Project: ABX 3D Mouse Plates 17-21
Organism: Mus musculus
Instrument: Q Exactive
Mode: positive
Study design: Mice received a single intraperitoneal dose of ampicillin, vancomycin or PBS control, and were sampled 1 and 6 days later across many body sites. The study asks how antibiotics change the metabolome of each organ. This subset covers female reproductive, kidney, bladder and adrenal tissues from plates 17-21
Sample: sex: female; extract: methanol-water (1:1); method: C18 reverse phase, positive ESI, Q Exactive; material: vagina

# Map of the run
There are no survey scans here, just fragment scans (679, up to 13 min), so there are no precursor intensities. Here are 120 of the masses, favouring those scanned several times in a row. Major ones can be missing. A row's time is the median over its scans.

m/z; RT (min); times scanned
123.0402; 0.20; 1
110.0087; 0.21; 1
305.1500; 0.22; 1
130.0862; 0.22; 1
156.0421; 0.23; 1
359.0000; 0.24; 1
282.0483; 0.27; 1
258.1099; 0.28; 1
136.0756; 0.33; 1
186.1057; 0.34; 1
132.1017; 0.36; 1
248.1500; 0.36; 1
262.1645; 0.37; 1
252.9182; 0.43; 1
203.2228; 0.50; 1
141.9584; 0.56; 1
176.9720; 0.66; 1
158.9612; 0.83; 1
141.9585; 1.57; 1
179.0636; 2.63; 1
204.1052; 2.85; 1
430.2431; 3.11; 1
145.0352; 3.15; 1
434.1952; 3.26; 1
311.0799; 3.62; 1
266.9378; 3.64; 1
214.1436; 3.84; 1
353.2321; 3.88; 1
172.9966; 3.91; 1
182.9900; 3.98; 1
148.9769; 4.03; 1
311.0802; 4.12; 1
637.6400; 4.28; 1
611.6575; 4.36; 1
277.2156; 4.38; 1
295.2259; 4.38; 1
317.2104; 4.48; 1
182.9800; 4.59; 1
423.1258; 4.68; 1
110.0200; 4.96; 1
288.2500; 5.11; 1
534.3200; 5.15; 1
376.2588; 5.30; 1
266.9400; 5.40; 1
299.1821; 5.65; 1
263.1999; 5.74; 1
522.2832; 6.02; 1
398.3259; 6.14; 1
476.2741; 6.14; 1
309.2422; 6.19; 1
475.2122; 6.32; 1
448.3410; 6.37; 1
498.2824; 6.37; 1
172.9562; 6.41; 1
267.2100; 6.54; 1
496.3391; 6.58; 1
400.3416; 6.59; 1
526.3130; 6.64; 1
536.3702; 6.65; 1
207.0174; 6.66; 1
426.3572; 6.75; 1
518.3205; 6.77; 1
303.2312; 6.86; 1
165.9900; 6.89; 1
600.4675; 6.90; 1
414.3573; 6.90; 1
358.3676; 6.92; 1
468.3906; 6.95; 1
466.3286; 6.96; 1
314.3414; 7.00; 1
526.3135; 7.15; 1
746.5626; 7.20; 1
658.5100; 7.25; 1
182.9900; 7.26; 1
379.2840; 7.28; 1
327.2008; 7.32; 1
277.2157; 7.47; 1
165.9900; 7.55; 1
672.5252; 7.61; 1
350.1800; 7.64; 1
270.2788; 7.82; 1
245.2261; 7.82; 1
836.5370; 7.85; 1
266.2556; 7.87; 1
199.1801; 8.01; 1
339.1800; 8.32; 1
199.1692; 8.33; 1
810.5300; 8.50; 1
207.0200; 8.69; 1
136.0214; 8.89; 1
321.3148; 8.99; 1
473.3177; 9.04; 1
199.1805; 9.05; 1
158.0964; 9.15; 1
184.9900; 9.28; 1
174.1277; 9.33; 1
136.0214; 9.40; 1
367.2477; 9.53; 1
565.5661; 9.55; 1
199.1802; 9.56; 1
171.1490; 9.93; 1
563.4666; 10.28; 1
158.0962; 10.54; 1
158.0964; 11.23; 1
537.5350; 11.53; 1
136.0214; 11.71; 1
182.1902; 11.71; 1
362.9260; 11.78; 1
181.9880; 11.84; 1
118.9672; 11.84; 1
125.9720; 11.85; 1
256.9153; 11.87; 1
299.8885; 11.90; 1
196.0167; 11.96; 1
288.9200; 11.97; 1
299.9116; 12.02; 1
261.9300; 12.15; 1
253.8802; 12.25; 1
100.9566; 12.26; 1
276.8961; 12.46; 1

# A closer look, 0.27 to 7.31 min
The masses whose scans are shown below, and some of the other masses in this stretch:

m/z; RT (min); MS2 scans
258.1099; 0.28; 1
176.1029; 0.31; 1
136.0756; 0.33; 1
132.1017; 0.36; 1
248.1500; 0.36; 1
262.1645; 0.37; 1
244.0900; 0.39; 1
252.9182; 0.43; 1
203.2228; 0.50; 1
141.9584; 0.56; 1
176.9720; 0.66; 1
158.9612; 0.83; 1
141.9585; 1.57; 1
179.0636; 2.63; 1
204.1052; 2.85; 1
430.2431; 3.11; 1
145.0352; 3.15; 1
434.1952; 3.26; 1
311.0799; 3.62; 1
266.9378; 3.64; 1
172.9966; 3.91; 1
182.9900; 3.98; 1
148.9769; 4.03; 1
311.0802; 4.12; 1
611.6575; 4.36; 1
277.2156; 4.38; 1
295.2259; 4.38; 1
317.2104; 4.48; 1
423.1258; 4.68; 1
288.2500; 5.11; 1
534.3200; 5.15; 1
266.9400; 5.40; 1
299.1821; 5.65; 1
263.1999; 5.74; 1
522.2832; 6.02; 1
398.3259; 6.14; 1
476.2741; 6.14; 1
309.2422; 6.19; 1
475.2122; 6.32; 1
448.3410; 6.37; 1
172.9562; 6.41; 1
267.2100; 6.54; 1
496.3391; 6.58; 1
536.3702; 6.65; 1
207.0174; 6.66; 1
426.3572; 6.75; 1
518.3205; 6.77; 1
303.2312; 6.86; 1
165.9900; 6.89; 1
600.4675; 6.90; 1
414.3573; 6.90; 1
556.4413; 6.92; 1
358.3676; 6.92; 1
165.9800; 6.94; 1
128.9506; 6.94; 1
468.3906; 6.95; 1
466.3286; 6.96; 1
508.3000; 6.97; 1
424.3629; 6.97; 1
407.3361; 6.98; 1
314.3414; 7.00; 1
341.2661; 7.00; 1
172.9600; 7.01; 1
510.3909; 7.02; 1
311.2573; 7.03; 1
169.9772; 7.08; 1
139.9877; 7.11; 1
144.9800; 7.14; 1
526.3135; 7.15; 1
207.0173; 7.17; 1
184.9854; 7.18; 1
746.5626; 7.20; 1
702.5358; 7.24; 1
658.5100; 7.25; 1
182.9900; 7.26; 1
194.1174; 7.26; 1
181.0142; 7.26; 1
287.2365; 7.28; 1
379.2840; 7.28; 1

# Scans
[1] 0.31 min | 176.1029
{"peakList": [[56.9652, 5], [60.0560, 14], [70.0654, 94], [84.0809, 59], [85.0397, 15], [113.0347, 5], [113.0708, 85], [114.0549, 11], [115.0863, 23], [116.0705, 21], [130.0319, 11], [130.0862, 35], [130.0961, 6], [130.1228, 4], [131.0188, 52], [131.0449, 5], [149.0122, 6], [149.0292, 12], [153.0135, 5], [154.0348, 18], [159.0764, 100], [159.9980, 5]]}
Formula C6H13N3O3, ion [M+H]+. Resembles Citrulline (C(CNC(N)=O)CC(N)C(=O)O) but not peak for peak; possibly an isomer. (Organic acids and derivatives / Carboxylic acids and derivatives).
Assigned peaks:
159.0764 C6H11N2O3+ (NH3 lost)
116.0705 C5H10NO2+ (CH4N2O lost)
115.0863 C5H11N2O+ (CH3NO2 lost)
114.0549 C5H8NO2+ (CH6N2O lost)
113.0708 C5H9N2O+ (CH5NO2 lost)
70.0654 C4H8N+

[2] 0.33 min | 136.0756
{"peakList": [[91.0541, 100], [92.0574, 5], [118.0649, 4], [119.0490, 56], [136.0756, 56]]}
Composition C8H10NO+; not identified further. Possibly formed in the source.
Assigned peaks:
136.0756 C8H10NO+ precursor
119.0490 C8H7O+ (NH3 lost)
118.0649 C8H8N+ (H2O lost)
91.0541 C7H7+ (CH3NO lost)

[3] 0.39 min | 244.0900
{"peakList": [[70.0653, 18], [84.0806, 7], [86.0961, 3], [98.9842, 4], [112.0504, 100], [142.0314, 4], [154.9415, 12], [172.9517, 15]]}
Composition C7H15N3NaO5+; not identified further. Another ion of the same compound would help confirm this.
Assigned peaks:
112.0504 C4H6N3O+
84.0806 C5H10N+
70.0653 C4H8N+

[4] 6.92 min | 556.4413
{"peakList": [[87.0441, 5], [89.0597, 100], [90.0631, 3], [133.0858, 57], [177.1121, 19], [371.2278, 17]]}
[M+NH4]+ of C28H58O9; probably Octaethylene glycol monododecyl ether, CCCCCCCCCCCCOCCOCCOCCOCCOCCOCCOCCOCCO or a near isomer. Likely class: Organooxygen compounds.
Assigned peaks:
371.2278 C16H35O9+
177.1121 C8H17O4+
133.0858 C6H13O3+
89.0597 C4H9O2+
87.0441 C4H7O2+

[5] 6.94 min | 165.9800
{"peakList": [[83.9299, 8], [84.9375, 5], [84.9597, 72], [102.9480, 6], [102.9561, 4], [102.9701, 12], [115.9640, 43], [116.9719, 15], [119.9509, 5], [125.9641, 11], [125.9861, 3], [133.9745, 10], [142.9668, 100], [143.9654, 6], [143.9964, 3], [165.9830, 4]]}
Likely inorganic or metal-containing ion.

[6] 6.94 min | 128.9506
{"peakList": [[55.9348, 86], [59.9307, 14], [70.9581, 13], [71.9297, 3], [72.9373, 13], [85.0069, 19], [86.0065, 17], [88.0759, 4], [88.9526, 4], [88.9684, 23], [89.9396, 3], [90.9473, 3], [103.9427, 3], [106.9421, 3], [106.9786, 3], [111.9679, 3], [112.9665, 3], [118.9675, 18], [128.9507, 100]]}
Likely inorganic or metal-containing ion.

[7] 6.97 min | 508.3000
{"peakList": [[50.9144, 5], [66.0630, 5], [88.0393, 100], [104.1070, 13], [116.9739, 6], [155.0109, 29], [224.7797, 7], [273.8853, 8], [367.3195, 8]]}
Ion formula probably C24H47NO8P+. Likely class: Glycerophospholipids.
Assigned peaks:
367.3195 C23H43O3+
155.0109 C3H8O5P+
116.9739 C3H2O3P+
104.1070 C5H14NO+
88.0393 C3H6NO2+

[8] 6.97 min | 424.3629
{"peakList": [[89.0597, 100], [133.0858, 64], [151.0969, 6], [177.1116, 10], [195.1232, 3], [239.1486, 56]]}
[M+NH4]+ of C22H46O6; probably Laureth-5, CCCCCCCCCCCCOCCOCCOCCOCCOCCO or a near isomer. Likely class: Organooxygen compounds.
Possible structures for C22H46O6 [M+NH4]+ (probability):
Laureth-5, CCCCCCCCCCCCOCCOCCOCCOCCOCCO, p=49%
CCCCCCCCCCC(C)OCCOCCOCCOCCOCCO, p=17%
CCCCCCCCCC(CC)OCCOCCOCCOCCOCCO, p=9%
CCCCCCCC(CCCC)OCCOCCOCCOCCOCCO, p=4%
not listed, p=21%
Assigned peaks:
239.1486 C10H23O6+
151.0969 C6H15O4+

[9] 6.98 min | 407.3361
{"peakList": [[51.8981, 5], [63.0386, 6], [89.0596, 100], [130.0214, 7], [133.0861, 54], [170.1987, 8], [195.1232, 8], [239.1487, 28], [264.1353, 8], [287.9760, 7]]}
Appears at about the same time as scan 8, and the two masses fit one molecule, C22H46O6, as [M+NH4]+ there and [M+H]+ here. [M+H]+ of C22H46O6; probably Laureth-5, CCCCCCCCCCCCOCCOCCOCCOCCOCCO or a near isomer. Likely class: Organooxygen compounds.
Assigned peaks:
239.1487 C10H23O6+
195.1232 C8H19O5+

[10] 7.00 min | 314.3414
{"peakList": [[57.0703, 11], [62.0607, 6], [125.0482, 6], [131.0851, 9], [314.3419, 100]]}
Ion formula probably C20H44NO+.
Possible structures for C20H43NO [M+H]+ (probability):
2-(octadecan-2-ylamino)ethanol, CCCCCCCCCCCCCCCCC(C)NCCO, p=22%
2-octadecoxyethanamine, CCCCCCCCCCCCCCCCCCOCCN, p=7%
not listed, p=71%
Assigned peaks:
314.3419 C20H44NO+ precursor
62.0607 C2H8NO+
57.0703 C4H9+

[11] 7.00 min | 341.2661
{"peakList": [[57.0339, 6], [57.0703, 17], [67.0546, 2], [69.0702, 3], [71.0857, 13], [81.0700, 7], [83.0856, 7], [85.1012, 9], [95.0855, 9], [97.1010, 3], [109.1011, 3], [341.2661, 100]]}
Ion formula probably C18H38NaO4+. Another ion of the same compound would help confirm this.
Assigned peaks:
341.2661 C18H38NaO4+ precursor
109.1011 C8H13+
97.1010 C7H13+
95.0855 C7H11+
85.1012 C6H13+
83.0856 C6H11+
81.0700 C6H9+
71.0857 C5H11+
69.0702 C5H9+
67.0546 C5H7+
57.0703 C4H9+
57.0339 C3H5O+

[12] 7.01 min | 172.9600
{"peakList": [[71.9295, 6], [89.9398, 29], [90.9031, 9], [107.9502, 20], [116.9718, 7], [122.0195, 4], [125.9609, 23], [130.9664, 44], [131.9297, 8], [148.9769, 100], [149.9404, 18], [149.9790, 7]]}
Likely inorganic or metal-containing ion.

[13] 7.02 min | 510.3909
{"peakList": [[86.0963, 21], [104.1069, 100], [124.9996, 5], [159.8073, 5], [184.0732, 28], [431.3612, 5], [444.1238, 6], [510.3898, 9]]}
Likely the lipid LPC O-18:0 (C26H56NO6P, [M+H]+).
Assigned peaks:
510.3898 C26H57NO6P+ precursor
184.0732 C5H15NO4P+
124.9996 C2H6O4P+
104.1069 C5H14NO+
86.0963 C5H12N+

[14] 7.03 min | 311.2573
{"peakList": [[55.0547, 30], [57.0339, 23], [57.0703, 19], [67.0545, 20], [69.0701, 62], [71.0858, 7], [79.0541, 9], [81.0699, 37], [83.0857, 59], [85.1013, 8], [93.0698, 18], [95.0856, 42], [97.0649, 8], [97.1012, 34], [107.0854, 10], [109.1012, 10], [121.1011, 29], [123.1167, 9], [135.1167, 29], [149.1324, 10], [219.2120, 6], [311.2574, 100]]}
Ion C19H35O3+, likely [M+H-H2O]+ of C19H36O4; structure open. Likely class: Glycerolipids.
Assigned peaks:
311.2574 C19H35O3+ precursor
149.1324 C11H17+
135.1167 C10H15+
123.1167 C9H15+
121.1011 C9H13+
109.1012 C8H13+
107.0854 C8H11+
97.1012 C7H13+
97.0649 C6H9O+
95.0856 C7H11+
93.0698 C7H9+
85.1013 C6H13+
83.0857 C6H11+
81.0699 C6H9+
79.0541 C6H7+
71.0858 C5H11+
69.0701 C5H9+
67.0545 C5H7+
57.0703 C4H9+
57.0339 C3H5O+
55.0547 C4H7+

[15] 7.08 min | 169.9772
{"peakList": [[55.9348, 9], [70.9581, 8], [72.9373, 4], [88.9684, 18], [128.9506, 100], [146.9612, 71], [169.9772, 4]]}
Likely inorganic or metal-containing ion.

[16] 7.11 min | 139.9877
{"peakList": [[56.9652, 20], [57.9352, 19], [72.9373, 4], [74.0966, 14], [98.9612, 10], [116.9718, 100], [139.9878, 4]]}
Likely inorganic or metal-containing ion.

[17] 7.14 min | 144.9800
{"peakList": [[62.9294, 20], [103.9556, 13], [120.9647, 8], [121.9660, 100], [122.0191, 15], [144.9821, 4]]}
Likely inorganic or metal-containing ion.

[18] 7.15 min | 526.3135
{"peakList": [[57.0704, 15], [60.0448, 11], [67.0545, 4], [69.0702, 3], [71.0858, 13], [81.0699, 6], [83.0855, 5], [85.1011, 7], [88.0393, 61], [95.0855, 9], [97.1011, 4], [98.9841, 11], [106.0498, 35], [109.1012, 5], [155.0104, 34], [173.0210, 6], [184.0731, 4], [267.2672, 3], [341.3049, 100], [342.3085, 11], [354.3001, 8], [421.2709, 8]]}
A weak lead: LPS 18:0, C24H48NO9P, [M+H]+.
Assigned peaks:
421.2709 C21H42O6P+
354.3001 C21H40NO3+
341.3049 C21H41O3+
173.0210 C3H10O6P+
155.0104 C3H8O5P+
109.1012 C8H13+
106.0498 C3H8NO3+
98.9841 H4O4P+
97.1011 C7H13+
95.0855 C7H11+
88.0393 C3H6NO2+
85.1011 C6H13+
83.0855 C6H11+
81.0699 C6H9+
71.0858 C5H11+
60.0448 C2H6NO+
57.0704 C4H9+

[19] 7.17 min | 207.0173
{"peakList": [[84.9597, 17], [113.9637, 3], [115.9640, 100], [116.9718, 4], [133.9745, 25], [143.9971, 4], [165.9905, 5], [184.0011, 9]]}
Likely inorganic or metal-containing ion.

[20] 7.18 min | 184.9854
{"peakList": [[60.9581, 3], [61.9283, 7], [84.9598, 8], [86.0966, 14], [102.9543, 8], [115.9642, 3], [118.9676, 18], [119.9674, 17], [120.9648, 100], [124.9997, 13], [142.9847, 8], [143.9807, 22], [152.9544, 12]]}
Likely inorganic or metal-containing ion.

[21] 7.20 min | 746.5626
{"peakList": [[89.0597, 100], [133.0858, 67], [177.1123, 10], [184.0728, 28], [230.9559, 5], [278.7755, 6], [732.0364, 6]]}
Ion formula probably C37H80NO13+. Likely class: Organooxygen compounds.
Possible structures for C37H76O13 [M+NH4]+ (probability):
CCCCCCCCCCCCCOCCOCCOCCOCCOCCOCCOCCOCCOCCOCCOCCOCCO, p=16%
CCCCCCCCCCCC(C)OCCOCCOCCOCCOCCOCCOCCOCCOCCOCCOCCOCCO (in silico), p=6%
not listed, p=78%
Assigned peaks:
177.1123 C8H17O4+
133.0858 C6H13O3+
89.0597 C4H9O2+

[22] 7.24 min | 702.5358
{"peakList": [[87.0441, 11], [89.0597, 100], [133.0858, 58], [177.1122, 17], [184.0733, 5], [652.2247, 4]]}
Ion formula probably C35H76NO12+.
Possible structures for C35H72O12 [M+NH4]+ (probability):
CCCCCCCCCCCCCOCCOCCOCCOCCOCCOCCOCCOCCOCCOCCOCCO, p=41%
not listed, p=59%
Assigned peaks:
177.1122 C8H17O4+
133.0858 C6H13O3+
89.0597 C4H9O2+
87.0441 C4H7O2+

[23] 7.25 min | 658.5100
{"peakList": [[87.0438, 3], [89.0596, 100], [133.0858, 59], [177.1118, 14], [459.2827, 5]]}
Ion C33H72NO11+, likely [M+NH4]+ of C33H68O11; structure open. Likely class: Organooxygen compounds.
Possible structures for C33H68O11 [M+NH4]+ (probability):
C13-Alcohol-10-ethoxylate, CCCCCCCCCCCCCOCCOCCOCCOCCOCCOCCOCCOCCOCCOCCO, p=23%
CCCCCCCCCCCC(C)OCCOCCOCCOCCOCCOCCOCCOCCOCCOCCO, p=20%
CC(C)CCCCCCCCCCOCCOCCOCCOCCOCCOCCOCCOCCOCCOCCO, p=5%
not listed, p=52%
Assigned peaks:
177.1118 C8H17O4+
133.0858 C6H13O3+
89.0596 C4H9O2+

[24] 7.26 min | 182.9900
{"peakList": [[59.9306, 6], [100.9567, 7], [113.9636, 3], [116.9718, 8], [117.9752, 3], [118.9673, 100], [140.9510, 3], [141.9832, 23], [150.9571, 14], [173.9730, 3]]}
Likely inorganic or metal-containing ion.

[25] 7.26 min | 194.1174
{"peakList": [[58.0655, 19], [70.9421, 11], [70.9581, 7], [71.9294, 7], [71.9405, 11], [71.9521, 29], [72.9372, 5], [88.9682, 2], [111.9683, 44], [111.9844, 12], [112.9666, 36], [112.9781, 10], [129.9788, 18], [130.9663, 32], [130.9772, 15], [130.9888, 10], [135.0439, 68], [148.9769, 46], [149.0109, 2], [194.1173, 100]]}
[M]+ of C11H16NO2; best candidate, uncertain: (4-carboxyphenyl)methyl-trimethylazanium, C[N+](C)(C)Cc1ccc(C(=O)O)cc1. Some main peaks are unassigned, so the spectrum may be mixed.

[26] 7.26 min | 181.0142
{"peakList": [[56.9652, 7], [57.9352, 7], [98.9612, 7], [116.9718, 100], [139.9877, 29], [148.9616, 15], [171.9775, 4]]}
Likely inorganic or metal-containing ion.

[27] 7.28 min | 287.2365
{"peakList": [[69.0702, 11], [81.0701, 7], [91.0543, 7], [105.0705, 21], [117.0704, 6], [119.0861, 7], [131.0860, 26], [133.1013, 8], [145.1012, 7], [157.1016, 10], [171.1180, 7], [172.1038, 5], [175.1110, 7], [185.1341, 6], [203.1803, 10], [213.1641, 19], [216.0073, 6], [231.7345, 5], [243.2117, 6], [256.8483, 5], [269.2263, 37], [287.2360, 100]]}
Ion C20H31O+, likely [M+H-H2O]+ of C20H32O2; structure open.
Assigned peaks:
287.2360 C20H31O+ precursor
269.2263 C20H29+ (H2O lost)
213.1641 C16H21+ (C4H10O lost)
203.1803 C15H23+ (C5H8O lost)
175.1110 C12H15O+
157.1016 C12H13+
145.1012 C11H13+
133.1013 C10H13+
131.0860 C10H11+
119.0861 C9H11+
117.0704 C9H9+
105.0705 C8H9+
91.0543 C7H7+
81.0701 C6H9+
69.0702 C5H9+

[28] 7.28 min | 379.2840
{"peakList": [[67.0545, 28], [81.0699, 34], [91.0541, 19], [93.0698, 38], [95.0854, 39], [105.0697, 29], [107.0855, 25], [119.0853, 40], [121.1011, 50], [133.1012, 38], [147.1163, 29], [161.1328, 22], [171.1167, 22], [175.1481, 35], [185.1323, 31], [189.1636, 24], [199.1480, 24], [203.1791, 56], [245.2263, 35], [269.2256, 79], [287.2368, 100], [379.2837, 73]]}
Ion C23H39O4+, likely [M+H]+ of C23H38O4; structure open. Likely class: Glycerolipids.
Assigned peaks:
379.2837 C23H39O4+ precursor
287.2368 C20H31O+ (C3H8O3 lost)
269.2256 C20H29+
245.2263 C18H29+
203.1791 C15H23+
199.1480 C15H19+
189.1636 C14H21+
185.1323 C14H17+
175.1481 C13H19+
171.1167 C13H15+
161.1328 C12H17+
147.1163 C11H15+
133.1012 C10H13+
121.1011 C9H13+
119.0853 C9H11+
107.0855 C8H11+
105.0697 C8H9+
95.0854 C7H11+
93.0698 C7H9+
91.0541 C7H7+
81.0699 C6H9+
67.0545 C5H7+

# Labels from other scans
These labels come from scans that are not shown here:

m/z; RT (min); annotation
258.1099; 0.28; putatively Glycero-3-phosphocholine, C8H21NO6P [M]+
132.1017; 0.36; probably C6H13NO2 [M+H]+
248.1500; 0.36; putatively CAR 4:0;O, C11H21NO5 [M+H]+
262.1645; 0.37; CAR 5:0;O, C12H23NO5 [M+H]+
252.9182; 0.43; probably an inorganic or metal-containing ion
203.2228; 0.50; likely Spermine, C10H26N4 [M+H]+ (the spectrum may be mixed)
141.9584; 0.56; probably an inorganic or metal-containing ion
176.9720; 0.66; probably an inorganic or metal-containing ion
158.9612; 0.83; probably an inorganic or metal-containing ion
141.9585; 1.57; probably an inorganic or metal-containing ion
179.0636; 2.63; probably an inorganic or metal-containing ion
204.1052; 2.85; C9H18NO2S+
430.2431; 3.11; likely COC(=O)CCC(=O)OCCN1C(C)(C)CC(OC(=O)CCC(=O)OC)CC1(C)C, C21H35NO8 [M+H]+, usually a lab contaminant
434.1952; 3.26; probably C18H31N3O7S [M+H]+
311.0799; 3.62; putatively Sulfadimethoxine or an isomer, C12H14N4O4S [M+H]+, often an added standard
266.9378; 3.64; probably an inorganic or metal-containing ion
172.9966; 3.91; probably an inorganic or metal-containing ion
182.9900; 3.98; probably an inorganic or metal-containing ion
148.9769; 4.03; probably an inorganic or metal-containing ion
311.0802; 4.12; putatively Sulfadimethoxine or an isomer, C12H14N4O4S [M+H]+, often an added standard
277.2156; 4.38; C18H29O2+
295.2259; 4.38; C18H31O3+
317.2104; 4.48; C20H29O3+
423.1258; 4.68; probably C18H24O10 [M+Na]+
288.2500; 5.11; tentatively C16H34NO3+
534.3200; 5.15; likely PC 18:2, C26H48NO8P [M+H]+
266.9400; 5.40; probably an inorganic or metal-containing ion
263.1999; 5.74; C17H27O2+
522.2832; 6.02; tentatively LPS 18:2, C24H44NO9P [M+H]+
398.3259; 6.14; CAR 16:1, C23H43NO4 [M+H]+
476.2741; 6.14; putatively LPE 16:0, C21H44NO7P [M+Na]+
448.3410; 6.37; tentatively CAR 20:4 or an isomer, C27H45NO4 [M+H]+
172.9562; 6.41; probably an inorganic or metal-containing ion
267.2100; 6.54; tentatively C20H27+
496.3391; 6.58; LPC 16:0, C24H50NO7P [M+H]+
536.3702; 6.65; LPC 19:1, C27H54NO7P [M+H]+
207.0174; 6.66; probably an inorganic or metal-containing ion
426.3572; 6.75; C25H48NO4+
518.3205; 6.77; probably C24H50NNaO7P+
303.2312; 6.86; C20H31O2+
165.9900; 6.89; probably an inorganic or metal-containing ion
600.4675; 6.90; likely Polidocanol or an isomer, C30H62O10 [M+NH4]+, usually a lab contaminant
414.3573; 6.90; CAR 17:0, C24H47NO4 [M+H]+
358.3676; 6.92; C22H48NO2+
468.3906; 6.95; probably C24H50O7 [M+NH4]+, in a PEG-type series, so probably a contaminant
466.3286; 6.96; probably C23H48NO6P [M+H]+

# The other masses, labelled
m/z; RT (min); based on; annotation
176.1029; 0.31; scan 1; tentatively Citrulline or an isomer, C6H13N3O3 [M+H]+
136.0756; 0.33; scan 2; C8H10NO+
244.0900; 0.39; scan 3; probably C7H15N3NaO5+
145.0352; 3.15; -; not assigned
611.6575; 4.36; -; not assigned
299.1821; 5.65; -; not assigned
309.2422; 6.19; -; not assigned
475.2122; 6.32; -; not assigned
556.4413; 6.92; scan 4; likely Octaethylene glycol monododecyl ether or an isomer, C28H58O9 [M+NH4]+, usually a lab contaminant
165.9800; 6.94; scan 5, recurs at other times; probably an inorganic or metal-containing ion (perhaps background, or a peak's tail)
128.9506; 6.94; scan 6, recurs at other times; probably an inorganic or metal-containing ion (perhaps background, or a peak's tail)
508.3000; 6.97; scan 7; tentatively C24H47NO8P+
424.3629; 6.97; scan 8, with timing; probably [M+NH4]+ of the molecule that gives 407.3361 (likely Laureth-5 or an isomer), usually a lab contaminant
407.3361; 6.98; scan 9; likely Laureth-5 or an isomer, C22H46O6 [M+H]+, usually a lab contaminant
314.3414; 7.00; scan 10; tentatively C20H44NO+
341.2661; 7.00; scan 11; tentatively C18H38NaO4+
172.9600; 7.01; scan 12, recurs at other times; probably an inorganic or metal-containing ion (perhaps background, or a peak's tail)
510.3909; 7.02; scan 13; likely LPC O-18:0, C26H56NO6P [M+H]+
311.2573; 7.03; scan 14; probably C19H36O4 [M+H-H2O]+
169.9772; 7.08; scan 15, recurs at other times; probably an inorganic or metal-containing ion (perhaps background, or a peak's tail)
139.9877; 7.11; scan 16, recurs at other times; probably an inorganic or metal-containing ion (perhaps background, or a peak's tail)
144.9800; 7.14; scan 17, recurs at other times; probably an inorganic or metal-containing ion (perhaps background, or a peak's tail)
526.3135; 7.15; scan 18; tentatively LPS 18:0, C24H48NO9P [M+H]+
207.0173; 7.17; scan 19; probably an inorganic or metal-containing ion
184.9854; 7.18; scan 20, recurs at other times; probably an inorganic or metal-containing ion (perhaps background, or a peak's tail)
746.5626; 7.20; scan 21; tentatively C37H80NO13+
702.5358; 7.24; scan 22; tentatively C35H76NO12+
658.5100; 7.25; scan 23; probably C33H68O11 [M+NH4]+
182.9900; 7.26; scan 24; probably an inorganic or metal-containing ion
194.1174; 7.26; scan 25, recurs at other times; tentatively (4-carboxyphenyl)methyl-trimethylazanium, C11H16NO2 [M]+ (the spectrum may be mixed), usually a lab contaminant (perhaps background, or a peak's tail)
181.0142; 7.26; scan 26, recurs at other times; probably an inorganic or metal-containing ion (perhaps background, or a peak's tail)
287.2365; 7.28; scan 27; probably C20H32O2 [M+H-H2O]+
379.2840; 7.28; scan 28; probably C23H38O4 [M+H]+

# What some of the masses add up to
- At 6.98 min, 2 masses probably come from one molecule, likely Laureth-5 or an isomer (C22H46O6), usually a lab contaminant: 407.3361 [M+H]+ and 424.3629 [M+NH4]+.